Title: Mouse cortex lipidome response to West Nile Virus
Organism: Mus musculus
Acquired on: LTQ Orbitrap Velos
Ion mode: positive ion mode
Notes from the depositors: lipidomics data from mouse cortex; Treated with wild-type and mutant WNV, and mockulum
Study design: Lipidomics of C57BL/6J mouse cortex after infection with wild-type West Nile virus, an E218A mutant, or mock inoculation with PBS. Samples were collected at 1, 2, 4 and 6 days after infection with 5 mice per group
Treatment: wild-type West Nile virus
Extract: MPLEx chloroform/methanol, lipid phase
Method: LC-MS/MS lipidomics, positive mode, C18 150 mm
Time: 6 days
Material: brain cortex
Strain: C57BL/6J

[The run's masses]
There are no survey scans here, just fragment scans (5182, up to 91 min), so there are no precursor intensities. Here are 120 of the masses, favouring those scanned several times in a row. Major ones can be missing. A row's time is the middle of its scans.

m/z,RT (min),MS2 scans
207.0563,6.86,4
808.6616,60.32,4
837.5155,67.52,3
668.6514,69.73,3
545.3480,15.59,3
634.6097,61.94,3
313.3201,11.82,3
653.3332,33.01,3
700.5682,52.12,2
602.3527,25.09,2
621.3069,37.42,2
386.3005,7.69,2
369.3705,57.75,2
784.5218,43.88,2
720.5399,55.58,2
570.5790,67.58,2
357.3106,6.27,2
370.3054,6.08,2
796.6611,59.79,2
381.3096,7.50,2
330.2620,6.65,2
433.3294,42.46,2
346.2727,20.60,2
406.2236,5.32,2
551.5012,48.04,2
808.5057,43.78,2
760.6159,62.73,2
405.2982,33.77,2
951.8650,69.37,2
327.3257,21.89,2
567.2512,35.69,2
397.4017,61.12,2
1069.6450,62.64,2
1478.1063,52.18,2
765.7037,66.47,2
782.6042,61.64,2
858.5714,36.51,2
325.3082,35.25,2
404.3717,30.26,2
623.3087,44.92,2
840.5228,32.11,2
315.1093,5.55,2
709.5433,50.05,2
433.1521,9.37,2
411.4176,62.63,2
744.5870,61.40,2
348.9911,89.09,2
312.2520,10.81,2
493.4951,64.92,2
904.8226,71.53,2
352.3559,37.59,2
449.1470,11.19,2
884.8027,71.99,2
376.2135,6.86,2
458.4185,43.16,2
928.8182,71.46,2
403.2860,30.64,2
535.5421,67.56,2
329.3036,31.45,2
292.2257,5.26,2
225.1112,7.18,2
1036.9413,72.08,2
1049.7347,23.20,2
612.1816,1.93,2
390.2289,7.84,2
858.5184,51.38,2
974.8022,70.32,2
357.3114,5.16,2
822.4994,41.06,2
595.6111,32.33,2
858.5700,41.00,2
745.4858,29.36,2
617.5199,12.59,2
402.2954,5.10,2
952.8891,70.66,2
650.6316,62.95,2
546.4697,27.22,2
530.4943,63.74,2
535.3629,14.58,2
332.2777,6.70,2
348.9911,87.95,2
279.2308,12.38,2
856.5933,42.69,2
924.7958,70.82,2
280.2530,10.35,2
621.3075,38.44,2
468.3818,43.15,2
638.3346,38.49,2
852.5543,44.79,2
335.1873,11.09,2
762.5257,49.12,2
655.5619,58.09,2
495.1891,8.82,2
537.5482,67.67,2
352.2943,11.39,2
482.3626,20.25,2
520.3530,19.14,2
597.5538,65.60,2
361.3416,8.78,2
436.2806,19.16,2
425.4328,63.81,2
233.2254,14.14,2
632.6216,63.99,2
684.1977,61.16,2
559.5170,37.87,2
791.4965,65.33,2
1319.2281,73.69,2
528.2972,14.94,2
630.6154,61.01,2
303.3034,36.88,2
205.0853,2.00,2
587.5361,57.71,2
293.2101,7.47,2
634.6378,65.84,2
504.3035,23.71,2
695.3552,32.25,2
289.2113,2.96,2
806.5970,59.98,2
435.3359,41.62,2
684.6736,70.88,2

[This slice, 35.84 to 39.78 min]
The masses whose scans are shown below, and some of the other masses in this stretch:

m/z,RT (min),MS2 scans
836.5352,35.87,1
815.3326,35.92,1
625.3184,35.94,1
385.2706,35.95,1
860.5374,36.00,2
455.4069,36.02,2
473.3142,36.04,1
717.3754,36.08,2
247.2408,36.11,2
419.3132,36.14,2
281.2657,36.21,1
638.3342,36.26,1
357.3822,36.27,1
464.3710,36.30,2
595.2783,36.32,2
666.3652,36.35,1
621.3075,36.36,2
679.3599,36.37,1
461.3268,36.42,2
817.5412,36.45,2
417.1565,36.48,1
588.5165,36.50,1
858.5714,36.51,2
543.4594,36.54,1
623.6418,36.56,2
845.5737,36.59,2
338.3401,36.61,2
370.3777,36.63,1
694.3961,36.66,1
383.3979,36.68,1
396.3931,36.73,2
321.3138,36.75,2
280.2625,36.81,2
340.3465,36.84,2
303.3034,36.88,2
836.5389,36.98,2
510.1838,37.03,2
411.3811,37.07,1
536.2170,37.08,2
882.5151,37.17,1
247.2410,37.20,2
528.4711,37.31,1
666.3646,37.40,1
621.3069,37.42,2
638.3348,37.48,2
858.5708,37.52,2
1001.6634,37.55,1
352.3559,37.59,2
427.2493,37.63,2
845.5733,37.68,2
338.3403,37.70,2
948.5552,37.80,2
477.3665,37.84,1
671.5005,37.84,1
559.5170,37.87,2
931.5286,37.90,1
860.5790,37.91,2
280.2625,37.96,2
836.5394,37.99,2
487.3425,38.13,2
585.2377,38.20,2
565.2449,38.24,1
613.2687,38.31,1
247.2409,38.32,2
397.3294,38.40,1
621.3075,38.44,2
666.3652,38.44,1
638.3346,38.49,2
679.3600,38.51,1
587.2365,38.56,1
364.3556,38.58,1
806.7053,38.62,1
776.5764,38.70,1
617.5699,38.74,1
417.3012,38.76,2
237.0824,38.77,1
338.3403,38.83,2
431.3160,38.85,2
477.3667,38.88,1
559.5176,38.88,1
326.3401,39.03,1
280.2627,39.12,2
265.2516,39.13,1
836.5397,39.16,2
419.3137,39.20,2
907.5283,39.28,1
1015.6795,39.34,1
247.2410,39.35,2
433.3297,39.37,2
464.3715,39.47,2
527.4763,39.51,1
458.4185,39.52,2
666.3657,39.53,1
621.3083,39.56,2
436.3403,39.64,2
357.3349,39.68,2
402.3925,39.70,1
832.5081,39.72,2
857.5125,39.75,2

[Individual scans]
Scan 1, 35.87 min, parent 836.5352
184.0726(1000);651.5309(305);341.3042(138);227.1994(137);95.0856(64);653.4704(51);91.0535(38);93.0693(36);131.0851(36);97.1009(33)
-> [M+H]+ of PS 40:6, C46H78NO10P (rule-based lipid annotation). Only the total of carbons and double bonds is known.
Fragment ions:
- m/z 95.0856 C7H11+
- m/z 227.1994 C14H27O2+
- m/z 341.3042 C21H41O3+

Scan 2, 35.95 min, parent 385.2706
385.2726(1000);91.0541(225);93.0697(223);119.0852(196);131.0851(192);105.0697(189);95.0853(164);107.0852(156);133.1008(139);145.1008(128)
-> The ion is C25H37O3+. Confidence 1.00.
Fragment ions:
- m/z 91.0541 C7H7+
- m/z 93.0697 C7H9+
- m/z 95.0853 C7H11+
- m/z 105.0697 C8H9+
- m/z 107.0852 C8H11+
- m/z 119.0852 C9H11+
- m/z 131.0851 C10H11+
- m/z 133.1008 C10H13+
- m/z 145.1008 C11H13+
- m/z 385.2726 precursor

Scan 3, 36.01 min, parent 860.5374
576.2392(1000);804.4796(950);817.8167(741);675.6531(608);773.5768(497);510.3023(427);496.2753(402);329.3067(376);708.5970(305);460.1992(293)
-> Tentative composition C48H79NO10P+. This ion alone may not settle the call.

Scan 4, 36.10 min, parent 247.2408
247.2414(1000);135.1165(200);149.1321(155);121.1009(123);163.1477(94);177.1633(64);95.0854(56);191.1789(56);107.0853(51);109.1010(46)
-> The ion is C18H31+. Confidence 1.00.
Fragment ions:
- m/z 95.0854 C7H11+ (C11H20 lost)
- m/z 107.0853 C8H11+ (C10H20 lost)
- m/z 109.1010 C8H13+ (C10H18 lost)
- m/z 121.1009 C9H13+ (C9H18 lost)
- m/z 135.1165 C10H15+ (C8H16 lost)
- m/z 149.1321 C11H17+ (C7H14 lost)
- m/z 163.1477 C12H19+ (C6H12 lost)
- m/z 177.1633 C13H21+ (C5H10 lost)
- m/z 191.1789 C14H23+ (C4H8 lost)
- m/z 247.2414 precursor

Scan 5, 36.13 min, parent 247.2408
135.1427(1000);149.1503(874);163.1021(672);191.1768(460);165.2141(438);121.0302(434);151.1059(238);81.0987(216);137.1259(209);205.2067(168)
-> The ion is C18H31+. This scan alone may not settle the call. Some main peaks are unassigned, so the spectrum may be mixed.

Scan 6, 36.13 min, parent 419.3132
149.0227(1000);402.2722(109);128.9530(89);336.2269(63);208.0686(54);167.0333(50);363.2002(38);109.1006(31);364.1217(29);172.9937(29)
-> Likely formula C26H42O4 ([M+H]+, ion C26H43O4+). Confidence 0.96. Likely class: Benzene and substituted derivatives.
Fragment ions:
- m/z 149.0227 C8H5O3+
- m/z 167.0333 C8H7O4+

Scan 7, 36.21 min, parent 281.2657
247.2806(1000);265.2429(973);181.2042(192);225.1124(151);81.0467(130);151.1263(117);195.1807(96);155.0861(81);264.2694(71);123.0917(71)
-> Tentative composition C18H34NO+. The selected precursor is its M+1 isotope peak.

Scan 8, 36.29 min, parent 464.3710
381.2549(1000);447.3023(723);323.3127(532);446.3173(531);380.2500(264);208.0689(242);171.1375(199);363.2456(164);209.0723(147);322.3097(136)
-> Tentative composition C28H50NO4+. This scan alone may not settle the call. Some main peaks are unassigned, so the spectrum may be mixed.

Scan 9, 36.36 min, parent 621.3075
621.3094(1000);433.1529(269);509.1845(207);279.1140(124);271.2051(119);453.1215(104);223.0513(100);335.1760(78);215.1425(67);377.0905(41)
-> Likely formula C33H50O7P2 ([M+H]+, ion C33H51O7P2+). Confidence 0.96. Likely class: Benzene and substituted derivatives.
Fragment ions:
- m/z 215.1425 C15H19O+
- m/z 223.0513 C11H12O3P+
- m/z 271.2051 C19H27O+
- m/z 279.1140 C15H20O3P+
- m/z 335.1760 C19H28O3P+
- m/z 377.0905 C15H23O7P2+
- m/z 433.1529 C19H31O7P2+ (C14H20 lost)
- m/z 453.1215 C21H27O7P2+ (C12H24 lost)
- m/z 509.1845 C25H35O7P2+ (C8H16 lost)
- m/z 621.3094 precursor

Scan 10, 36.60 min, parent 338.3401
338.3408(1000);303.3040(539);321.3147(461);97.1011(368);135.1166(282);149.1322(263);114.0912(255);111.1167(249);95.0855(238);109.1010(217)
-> Likely formula C22H43NO ([M+H]+, ion C22H44NO+). Confidence 0.97. Likely class: Fatty Acyls.
Fragment ions:
- m/z 95.0855 C7H11+
- m/z 97.1011 C7H13+
- m/z 109.1010 C8H13+
- m/z 111.1167 C8H15+
- m/z 114.0912 C6H12NO+
- m/z 135.1166 C10H15+
- m/z 149.1322 C11H17+
- m/z 303.3040 C22H39+ (H2O + NH3 lost)
- m/z 321.3147 C22H41O+ (NH3 lost)
- m/z 338.3408 precursor

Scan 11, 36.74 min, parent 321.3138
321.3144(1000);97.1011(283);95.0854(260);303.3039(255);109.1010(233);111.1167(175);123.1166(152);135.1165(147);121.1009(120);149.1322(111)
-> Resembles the [M+H-H2O]+ spectrum of Lactobacillic acid (CCCCCCC1CC1CCCCCCCCCC(=O)O, m/z 279.2682); the precursor differs by +C3H6. That gives C22H41O+.
Fragment ions:
- m/z 95.0854 C7H11+
- m/z 97.1011 C7H13+
- m/z 109.1010 C8H13+
- m/z 111.1167 C8H15+
- m/z 121.1009 C9H13+
- m/z 123.1166 C9H15+ (C13H26O lost)
- m/z 135.1165 C10H15+ (C12H26O lost)
- m/z 149.1322 C11H17+ (C11H24O lost)
- m/z 303.3039 C22H39+ (H2O lost)
- m/z 321.3144 precursor

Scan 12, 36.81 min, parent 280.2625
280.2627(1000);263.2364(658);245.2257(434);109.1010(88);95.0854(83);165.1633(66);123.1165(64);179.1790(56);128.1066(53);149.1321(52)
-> The ion is C18H34NO+. Confidence 1.00. Likely class: Fatty Acyls.
Fragment ions:
- m/z 95.0854 C7H11+ (C11H23NO lost)
- m/z 109.1010 C8H13+ (C10H21NO lost)
- m/z 123.1165 C9H15+ (C9H19NO lost)
- m/z 128.1066 C7H14NO+ (C11H20 lost)
- m/z 149.1321 C11H17+ (C7H17NO lost)
- m/z 165.1633 C12H21+ (C6H13NO lost)
- m/z 179.1790 C13H23+ (C5H11NO lost)
- m/z 245.2257 C18H29+ (H2O + NH3 lost)
- m/z 263.2364 C18H31O+ (NH3 lost)
- m/z 280.2627 precursor

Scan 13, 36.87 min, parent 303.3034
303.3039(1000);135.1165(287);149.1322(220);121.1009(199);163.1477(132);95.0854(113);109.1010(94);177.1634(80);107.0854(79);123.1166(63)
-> The ion is C22H39+. Confidence 1.00.
Candidates for C22H38 [M+H]+, with the chance of each:
- 11% CCC=CCC=CCC=CCC=CCCCCCCCCC (in silico)
- 89% not listed
Fragment ions:
- m/z 95.0854 C7H11+
- m/z 107.0854 C8H11+ (C14H28 lost)
- m/z 109.1010 C8H13+ (C14H26 lost)
- m/z 121.1009 C9H13+ (C13H26 lost)
- m/z 123.1166 C9H15+ (C13H24 lost)
- m/z 135.1165 C10H15+ (C12H24 lost)
- m/z 149.1322 C11H17+ (C11H22 lost)
- m/z 163.1477 C12H19+ (C10H20 lost)
- m/z 177.1634 C13H21+ (C9H18 lost)
- m/z 303.3039 precursor

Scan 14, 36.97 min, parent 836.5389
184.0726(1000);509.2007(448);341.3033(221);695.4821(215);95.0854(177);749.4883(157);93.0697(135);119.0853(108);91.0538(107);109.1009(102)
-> Likely formula C46H78NO10P ([M+H]+, ion C46H79NO10P+). Confidence 0.94. Likely class: Glycerophospholipids.
Fragment ions:
- m/z 91.0538 C7H7+
- m/z 93.0697 C7H9+
- m/z 95.0854 C7H11+
- m/z 109.1009 C8H13+
- m/z 119.0853 C9H11+
- m/z 184.0726 C5H15NO4P+
- m/z 341.3033 C21H41O3+
- m/z 695.4821 C36H72O10P+ (C10H7N lost)

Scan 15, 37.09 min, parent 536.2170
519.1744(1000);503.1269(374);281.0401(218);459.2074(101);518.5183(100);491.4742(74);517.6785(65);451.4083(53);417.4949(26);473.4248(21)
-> Likely siloxane background ion. This scan alone may not settle the call. Confidence 0.93.

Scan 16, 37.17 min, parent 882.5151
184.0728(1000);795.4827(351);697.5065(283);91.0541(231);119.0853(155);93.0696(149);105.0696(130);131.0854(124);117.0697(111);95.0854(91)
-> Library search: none. Formula: undetermined. Small ions: 131.0854 C10H11+, 119.0853 C9H11+, 117.0697 C9H9+, 105.0696 C8H9+, 95.0854 C7H11+, 93.0696 C7H9+, 91.0541 C7H7+. Often a marker: 91.0541 (benzyl or tropylium); isomers are possible.

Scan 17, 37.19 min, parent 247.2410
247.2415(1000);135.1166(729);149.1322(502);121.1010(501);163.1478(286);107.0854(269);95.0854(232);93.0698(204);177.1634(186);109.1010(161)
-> The ion is C18H31+. Confidence 1.00.
Fragment ions:
- m/z 93.0698 C7H9+ (C11H22 lost)
- m/z 95.0854 C7H11+ (C11H20 lost)
- m/z 107.0854 C8H11+ (C10H20 lost)
- m/z 109.1010 C8H13+ (C10H18 lost)
- m/z 121.1010 C9H13+ (C9H18 lost)
- m/z 135.1166 C10H15+ (C8H16 lost)
- m/z 149.1322 C11H17+ (C7H14 lost)
- m/z 163.1478 C12H19+ (C6H12 lost)
- m/z 177.1634 C13H21+ (C5H10 lost)
- m/z 247.2415 precursor

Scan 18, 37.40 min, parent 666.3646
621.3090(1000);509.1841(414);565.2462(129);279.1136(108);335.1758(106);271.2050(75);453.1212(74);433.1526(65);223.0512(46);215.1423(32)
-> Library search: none. Formula candidates: C29H57NNaO14+ 0.14. Losses from the precursor: C2H7N to 621.3090.

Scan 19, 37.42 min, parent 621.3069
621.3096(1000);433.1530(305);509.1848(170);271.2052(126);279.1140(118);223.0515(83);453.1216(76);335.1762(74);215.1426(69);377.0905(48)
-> Likely formula C33H50O7P2 ([M+H]+, ion C33H51O7P2+). Confidence 0.96. Likely class: Benzene and substituted derivatives.
Fragment ions:
- m/z 215.1426 C15H19O+
- m/z 223.0515 C11H12O3P+
- m/z 271.2052 C19H27O+
- m/z 279.1140 C15H20O3P+
- m/z 335.1762 C19H28O3P+
- m/z 377.0905 C15H23O7P2+
- m/z 433.1530 C19H31O7P2+ (C14H20 lost)
- m/z 453.1216 C21H27O7P2+ (C12H24 lost)
- m/z 509.1848 C25H35O7P2+ (C8H16 lost)
- m/z 621.3096 precursor

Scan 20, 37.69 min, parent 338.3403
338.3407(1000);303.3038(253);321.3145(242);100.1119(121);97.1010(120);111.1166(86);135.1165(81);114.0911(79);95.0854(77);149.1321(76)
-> Likely formula C22H43NO ([M+H]+, ion C22H44NO+). Confidence 0.97. Likely class: Fatty Acyls.
Fragment ions:
- m/z 95.0854 C7H11+
- m/z 97.1010 C7H13+
- m/z 100.1119 C6H14N+
- m/z 111.1166 C8H15+
- m/z 114.0911 C6H12NO+
- m/z 135.1165 C10H15+
- m/z 149.1321 C11H17+
- m/z 303.3038 C22H39+ (H2O + NH3 lost)
- m/z 321.3145 C22H41O+ (NH3 lost)
- m/z 338.3407 precursor

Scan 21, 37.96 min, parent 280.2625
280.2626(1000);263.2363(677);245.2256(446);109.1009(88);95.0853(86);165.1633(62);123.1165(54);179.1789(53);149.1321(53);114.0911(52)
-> The ion is C18H34NO+. Confidence 1.00. Likely class: Fatty Acyls.
Fragment ions:
- m/z 95.0853 C7H11+ (C11H23NO lost)
- m/z 109.1009 C8H13+ (C10H21NO lost)
- m/z 114.0911 C6H12NO+ (C12H22 lost)
- m/z 123.1165 C9H15+ (C9H19NO lost)
- m/z 149.1321 C11H17+ (C7H17NO lost)
- m/z 165.1633 C12H21+ (C6H13NO lost)
- m/z 179.1789 C13H23+ (C5H11NO lost)
- m/z 245.2256 C18H29+ (H2O + NH3 lost)
- m/z 263.2363 C18H31O+ (NH3 lost)
- m/z 280.2626 precursor

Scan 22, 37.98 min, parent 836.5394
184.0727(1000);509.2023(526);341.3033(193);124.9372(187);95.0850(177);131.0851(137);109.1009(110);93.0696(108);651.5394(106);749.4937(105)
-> Likely formula C46H78NO10P ([M+H]+, ion C46H79NO10P+). Confidence 0.96. Likely class: Glycerophospholipids.
Fragment ions:
- m/z 93.0696 C7H9+
- m/z 95.0850 C7H11+
- m/z 109.1009 C8H13+
- m/z 131.0851 C10H11+
- m/z 184.0727 C5H15NO4P+
- m/z 341.3033 C21H41O3+

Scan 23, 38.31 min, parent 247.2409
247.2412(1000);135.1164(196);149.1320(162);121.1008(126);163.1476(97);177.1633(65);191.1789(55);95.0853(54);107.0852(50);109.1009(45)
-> The ion is C18H31+. Confidence 1.00.
Fragment ions:
- m/z 95.0853 C7H11+ (C11H20 lost)
- m/z 107.0852 C8H11+ (C10H20 lost)
- m/z 109.1009 C8H13+ (C10H18 lost)
- m/z 121.1008 C9H13+ (C9H18 lost)
- m/z 135.1164 C10H15+ (C8H16 lost)
- m/z 149.1320 C11H17+ (C7H14 lost)
- m/z 163.1476 C12H19+ (C6H12 lost)
- m/z 177.1633 C13H21+ (C5H10 lost)
- m/z 191.1789 C14H23+ (C4H8 lost)
- m/z 247.2412 precursor

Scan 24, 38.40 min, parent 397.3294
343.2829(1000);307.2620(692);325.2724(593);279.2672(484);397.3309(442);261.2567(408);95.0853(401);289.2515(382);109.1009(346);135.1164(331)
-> The ion is C24H45O4+. Confidence 0.95.
Candidates for C24H44O4 [M+H]+, with the chance of each:
- 11% 1,6-dioxacyclohexacosane-7,26-dione, O=C1CCCCCCCCCCCCCCCCCCC(=O)OCCCCO1
- 89% not listed
Fragment ions:
- m/z 95.0853 C7H11+
- m/z 109.1009 C8H13+
- m/z 135.1164 C10H15+
- m/z 261.2567 C19H33+ (C5H12O4 lost)
- m/z 279.2672 C19H35O+ (C5H10O3 lost)
- m/z 307.2620 C20H35O2+ (C4H10O2 lost)
- m/z 325.2724 C20H37O3+ (C4H8O lost)
- m/z 343.2829 C20H39O4+ (C4H6 lost)
- m/z 397.3309 precursor

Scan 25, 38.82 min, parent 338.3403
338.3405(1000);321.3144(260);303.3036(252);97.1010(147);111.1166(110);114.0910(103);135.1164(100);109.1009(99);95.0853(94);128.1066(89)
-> FA 22:1 amide, C22H43NO, [M+H]+ (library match). Double-bond position and branching are not determined. Class: fatty acid amide.
Fragment ions:
- m/z 95.0853 C7H11+
- m/z 97.1010 C7H13+
- m/z 109.1009 C8H13+
- m/z 111.1166 C8H15+
- m/z 114.0910 C6H12NO+
- m/z 128.1066 C7H14NO+
- m/z 135.1164 C10H15+
- m/z 303.3036 C22H39+ (H2O + NH3 lost)
- m/z 321.3144 C22H41O+ (NH3 lost)
- m/z 338.3405 precursor

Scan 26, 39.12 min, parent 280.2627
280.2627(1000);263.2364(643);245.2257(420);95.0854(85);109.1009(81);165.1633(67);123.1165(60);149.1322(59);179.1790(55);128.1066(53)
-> The ion is C18H34NO+. Confidence 1.00. Likely class: Fatty Acyls.
Fragment ions:
- m/z 95.0854 C7H11+ (C11H23NO lost)
- m/z 109.1009 C8H13+ (C10H21NO lost)
- m/z 123.1165 C9H15+ (C9H19NO lost)
- m/z 128.1066 C7H14NO+ (C11H20 lost)
- m/z 149.1322 C11H17+ (C7H17NO lost)
- m/z 165.1633 C12H21+ (C6H13NO lost)
- m/z 179.1790 C13H23+ (C5H11NO lost)
- m/z 245.2257 C18H29+ (H2O + NH3 lost)
- m/z 263.2364 C18H31O+ (NH3 lost)
- m/z 280.2627 precursor

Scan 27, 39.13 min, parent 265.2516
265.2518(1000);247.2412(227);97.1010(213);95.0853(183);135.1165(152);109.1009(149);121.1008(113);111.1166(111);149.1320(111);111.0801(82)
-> The ion is C18H33O+. Confidence 1.00. Likely class: Fatty Acyls.
Fragment ions:
- m/z 95.0853 C7H11+ (C11H22O lost)
- m/z 97.1010 C7H13+ (C11H20O lost)
- m/z 109.1009 C8H13+ (C10H20O lost)
- m/z 111.0801 C7H11O+ (C11H22 lost)
- m/z 111.1166 C8H15+ (C10H18O lost)
- m/z 121.1008 C9H13+ (C9H20O lost)
- m/z 135.1165 C10H15+ (C8H18O lost)
- m/z 149.1320 C11H17+ (C7H16O lost)
- m/z 247.2412 C18H31+ (H2O lost)
- m/z 265.2518 precursor

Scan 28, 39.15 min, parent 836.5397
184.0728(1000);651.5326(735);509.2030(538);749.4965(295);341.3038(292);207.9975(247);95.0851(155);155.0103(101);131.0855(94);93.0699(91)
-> Lipid: PS 40:6 (C46H78NO10P, [M+H]+).
Fragment ions:
- m/z 93.0699 C7H9+
- m/z 95.0851 C7H11+
- m/z 131.0855 C10H11+
- m/z 155.0103 C3H8O5P+
- m/z 341.3038 C21H41O3+

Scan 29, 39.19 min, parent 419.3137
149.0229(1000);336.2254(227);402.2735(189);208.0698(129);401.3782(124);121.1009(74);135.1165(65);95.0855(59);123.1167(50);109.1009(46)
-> Likely formula C26H42O4 ([M+H]+, ion C26H43O4+). Confidence 0.95. Likely class: Benzene and substituted derivatives.
Fragment ions:
- m/z 95.0855 C7H11+
- m/z 109.1009 C8H13+
- m/z 121.1009 C9H13+
- m/z 123.1167 C9H15+
- m/z 135.1165 C10H15+
- m/z 149.0229 C8H5O3+

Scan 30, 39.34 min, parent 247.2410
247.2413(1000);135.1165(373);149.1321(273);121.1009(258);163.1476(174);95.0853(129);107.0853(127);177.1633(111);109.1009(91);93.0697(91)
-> The ion is C18H31+. Confidence 1.00.
Fragment ions:
- m/z 93.0697 C7H9+ (C11H22 lost)
- m/z 95.0853 C7H11+ (C11H20 lost)
- m/z 107.0853 C8H11+ (C10H20 lost)
- m/z 109.1009 C8H13+ (C10H18 lost)
- m/z 121.1009 C9H13+ (C9H18 lost)
- m/z 135.1165 C10H15+ (C8H16 lost)
- m/z 149.1321 C11H17+ (C7H14 lost)
- m/z 163.1476 C12H19+ (C6H12 lost)
- m/z 177.1633 C13H21+ (C5H10 lost)
- m/z 247.2413 precursor

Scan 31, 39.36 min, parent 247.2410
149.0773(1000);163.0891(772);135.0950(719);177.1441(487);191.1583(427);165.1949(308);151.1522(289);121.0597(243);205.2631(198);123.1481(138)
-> The ion is C18H31+. This scan alone may not settle the call. Some main peaks are unassigned, so the spectrum may be mixed.

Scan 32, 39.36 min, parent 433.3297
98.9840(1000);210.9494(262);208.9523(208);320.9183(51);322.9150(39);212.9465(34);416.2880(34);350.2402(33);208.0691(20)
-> Tentative composition C27H45O4+. This ion alone may not settle the call. Some main peaks are unassigned, so the spectrum may be mixed.

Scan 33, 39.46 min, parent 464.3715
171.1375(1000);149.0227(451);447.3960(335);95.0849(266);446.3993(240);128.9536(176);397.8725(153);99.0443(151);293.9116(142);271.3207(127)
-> The ion is C28H50NO4+. Confidence 0.96.
Fragment ions:
- m/z 95.0849 C7H11+
- m/z 99.0443 C5H7O2+
- m/z 149.0227 C8H5O3+
- m/z 171.1375 C10H19O2+

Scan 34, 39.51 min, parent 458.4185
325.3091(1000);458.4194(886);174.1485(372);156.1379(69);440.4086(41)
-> Likely formula C27H55NO4 ([M+H]+, ion C27H56NO4+). Confidence 0.94. Likely class: Fatty Acyls.
Candidates for C27H55NO4 [M+H]+, with the chance of each:
- 10% CCCCCCCCCCCCCCCCCC(=O)OC(C)CN(CC(C)O)CC(C)O (in silico)
- 90% not listed
Fragment ions:
- m/z 156.1379 C9H18NO+
- m/z 174.1485 C9H20NO2+
- m/z 325.3091 C21H41O2+ (C6H15NO2 lost)
- m/z 440.4086 C27H54NO3+ (H2O lost)
- m/z 458.4194 precursor

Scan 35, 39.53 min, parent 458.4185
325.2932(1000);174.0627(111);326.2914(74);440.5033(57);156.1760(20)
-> The ion is C27H56NO4+. This scan alone may not settle the call. Some main peaks are unassigned, so the spectrum may be mixed.

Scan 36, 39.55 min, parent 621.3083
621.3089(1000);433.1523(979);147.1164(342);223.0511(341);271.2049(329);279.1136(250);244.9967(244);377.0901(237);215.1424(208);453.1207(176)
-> Likely formula C33H50O7P2 ([M+H]+, ion C33H51O7P2+). Confidence 0.93. Likely class: Benzene and substituted derivatives.
Fragment ions:
- m/z 147.1164 C11H15+
- m/z 215.1424 C15H19O+
- m/z 223.0511 C11H12O3P+
- m/z 244.9967 C5H11O7P2+
- m/z 271.2049 C19H27O+
- m/z 279.1136 C15H20O3P+
- m/z 377.0901 C15H23O7P2+
- m/z 433.1523 C19H31O7P2+ (C14H20 lost)
- m/z 453.1207 C21H27O7P2+ (C12H24 lost)
- m/z 621.3089 precursor

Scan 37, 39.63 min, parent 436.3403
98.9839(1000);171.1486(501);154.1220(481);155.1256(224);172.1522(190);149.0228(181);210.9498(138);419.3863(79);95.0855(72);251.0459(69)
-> Tentative composition C26H46NO4+. This scan alone may not settle the call. Some main peaks are unassigned, so the spectrum may be mixed.

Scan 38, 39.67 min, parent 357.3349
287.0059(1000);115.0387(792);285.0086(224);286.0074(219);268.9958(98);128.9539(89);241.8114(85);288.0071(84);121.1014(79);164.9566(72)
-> Tentative composition C22H45O3+. This ion alone may not settle the call.

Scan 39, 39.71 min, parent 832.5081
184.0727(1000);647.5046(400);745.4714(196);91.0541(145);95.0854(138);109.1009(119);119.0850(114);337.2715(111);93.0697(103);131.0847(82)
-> phosphatidylserine; PS 40:8; C46H74NO10P; [M+H]+. Sum composition; the individual chains are not resolved.
Fragment ions:
- m/z 91.0541 C7H7+
- m/z 93.0697 C7H9+
- m/z 95.0854 C7H11+
- m/z 109.1009 C8H13+
- m/z 119.0850 C9H11+
- m/z 131.0847 C10H11+
- m/z 337.2715 C21H37O3+
- m/z 647.5046 C43H67O4+ (C3H8NO6P lost)

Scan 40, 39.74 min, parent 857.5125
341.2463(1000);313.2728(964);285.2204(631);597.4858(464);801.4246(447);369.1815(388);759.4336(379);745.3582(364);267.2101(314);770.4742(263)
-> Likely the lipid PI 36:5 (C45H77O13P, [M+H]+). Confidence 0.74.
Fragment ions:
- m/z 267.2101 C20H27+
- m/z 285.2204 C20H29O+
- m/z 313.2728 C19H37O3+
- m/z 341.2463 C23H33O2+
- m/z 369.1815 C19H30O5P+
- m/z 770.4742 C41H71O11P+•

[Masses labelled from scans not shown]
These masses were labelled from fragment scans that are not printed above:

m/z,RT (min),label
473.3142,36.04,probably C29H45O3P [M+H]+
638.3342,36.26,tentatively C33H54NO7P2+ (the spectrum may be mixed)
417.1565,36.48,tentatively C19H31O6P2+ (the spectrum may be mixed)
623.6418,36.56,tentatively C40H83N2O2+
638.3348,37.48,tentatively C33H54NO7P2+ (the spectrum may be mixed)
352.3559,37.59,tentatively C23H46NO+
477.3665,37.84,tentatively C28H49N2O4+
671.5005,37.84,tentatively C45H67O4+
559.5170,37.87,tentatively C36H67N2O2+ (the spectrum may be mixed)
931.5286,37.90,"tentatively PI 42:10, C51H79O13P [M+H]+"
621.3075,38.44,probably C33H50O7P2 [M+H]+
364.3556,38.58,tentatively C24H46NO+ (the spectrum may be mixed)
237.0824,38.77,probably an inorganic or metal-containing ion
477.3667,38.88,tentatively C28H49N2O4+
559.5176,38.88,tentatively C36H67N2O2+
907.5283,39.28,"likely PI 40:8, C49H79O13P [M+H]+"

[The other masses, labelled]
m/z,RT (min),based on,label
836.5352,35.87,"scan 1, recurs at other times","PS 40:6, C46H78NO10P [M+H]+ (perhaps background, or a peak's tail)"
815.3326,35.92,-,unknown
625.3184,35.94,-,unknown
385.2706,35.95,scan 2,C25H37O3+
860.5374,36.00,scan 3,tentatively C48H79NO10P+
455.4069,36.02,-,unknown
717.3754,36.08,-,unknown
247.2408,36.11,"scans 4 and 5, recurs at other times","C18H31+ (perhaps background, or a peak's tail)"
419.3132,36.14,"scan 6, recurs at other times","probably C26H42O4 [M+H]+ (perhaps background, or a peak's tail)"
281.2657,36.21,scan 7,perhaps an isotope peak of C18H34NO+
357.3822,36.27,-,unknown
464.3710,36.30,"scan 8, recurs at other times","tentatively C28H50NO4+ (the spectrum may be mixed) (perhaps background, or a peak's tail)"
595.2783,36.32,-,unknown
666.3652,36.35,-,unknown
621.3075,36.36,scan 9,probably C33H50O7P2 [M+H]+
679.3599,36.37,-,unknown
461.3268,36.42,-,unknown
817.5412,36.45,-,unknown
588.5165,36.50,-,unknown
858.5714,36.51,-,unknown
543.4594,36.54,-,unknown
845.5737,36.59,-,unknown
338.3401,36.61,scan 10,probably C22H43NO [M+H]+
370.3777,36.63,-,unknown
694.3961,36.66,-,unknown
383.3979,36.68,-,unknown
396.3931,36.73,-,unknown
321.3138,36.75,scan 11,C22H41O+
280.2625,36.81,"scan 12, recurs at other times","C18H34NO+ (perhaps background, or a peak's tail)"
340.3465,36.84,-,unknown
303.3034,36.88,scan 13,C22H39+
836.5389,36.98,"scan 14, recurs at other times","probably C46H78NO10P [M+H]+ (perhaps background, or a peak's tail)"
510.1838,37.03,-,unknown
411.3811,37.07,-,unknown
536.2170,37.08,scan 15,probably a siloxane background ion
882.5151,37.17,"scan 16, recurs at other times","unknown (perhaps background, or a peak's tail)"
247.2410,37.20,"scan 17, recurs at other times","C18H31+ (perhaps background, or a peak's tail)"
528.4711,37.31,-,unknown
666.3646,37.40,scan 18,unknown
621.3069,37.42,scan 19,probably C33H50O7P2 [M+H]+
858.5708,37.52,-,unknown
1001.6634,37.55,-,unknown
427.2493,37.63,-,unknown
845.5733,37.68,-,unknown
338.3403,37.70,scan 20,probably C22H43NO [M+H]+
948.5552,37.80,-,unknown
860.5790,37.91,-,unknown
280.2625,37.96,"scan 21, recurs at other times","C18H34NO+ (perhaps background, or a peak's tail)"
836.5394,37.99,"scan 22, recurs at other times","probably C46H78NO10P [M+H]+ (perhaps background, or a peak's tail)"
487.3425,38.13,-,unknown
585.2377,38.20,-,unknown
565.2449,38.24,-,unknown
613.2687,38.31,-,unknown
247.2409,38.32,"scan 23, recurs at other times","C18H31+ (perhaps background, or a peak's tail)"
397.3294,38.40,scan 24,C24H45O4+
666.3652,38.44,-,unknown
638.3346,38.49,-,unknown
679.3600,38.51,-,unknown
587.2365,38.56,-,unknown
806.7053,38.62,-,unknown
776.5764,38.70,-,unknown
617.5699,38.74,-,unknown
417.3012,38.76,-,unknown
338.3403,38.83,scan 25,"putatively FA 22:1 amide, C22H43NO [M+H]+, usually a lab contaminant"
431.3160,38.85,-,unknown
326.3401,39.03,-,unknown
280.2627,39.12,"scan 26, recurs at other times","C18H34NO+ (perhaps background, or a peak's tail)"
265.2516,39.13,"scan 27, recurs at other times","C18H33O+ (perhaps background, or a peak's tail)"
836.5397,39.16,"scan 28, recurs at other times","PS 40:6, C46H78NO10P [M+H]+ (perhaps background, or a peak's tail)"
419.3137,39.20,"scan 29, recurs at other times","probably C26H42O4 [M+H]+ (perhaps background, or a peak's tail)"
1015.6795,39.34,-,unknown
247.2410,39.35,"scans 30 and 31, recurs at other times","C18H31+ (perhaps background, or a peak's tail)"
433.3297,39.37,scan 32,tentatively C27H45O4+ (the spectrum may be mixed)
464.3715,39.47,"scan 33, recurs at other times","C28H50NO4+ (perhaps background, or a peak's tail)"
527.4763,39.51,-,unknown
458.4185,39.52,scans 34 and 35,probably C27H55NO4 [M+H]+
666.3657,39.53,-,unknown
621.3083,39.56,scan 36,probably C33H50O7P2 [M+H]+
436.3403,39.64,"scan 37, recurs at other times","tentatively C26H46NO4+ (the spectrum may be mixed) (perhaps background, or a peak's tail)"
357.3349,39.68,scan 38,tentatively C22H45O3+
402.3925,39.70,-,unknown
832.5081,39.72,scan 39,"PS 40:8, C46H74NO10P [M+H]+"
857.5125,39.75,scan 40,"likely PI 36:5, C45H77O13P [M+H]+"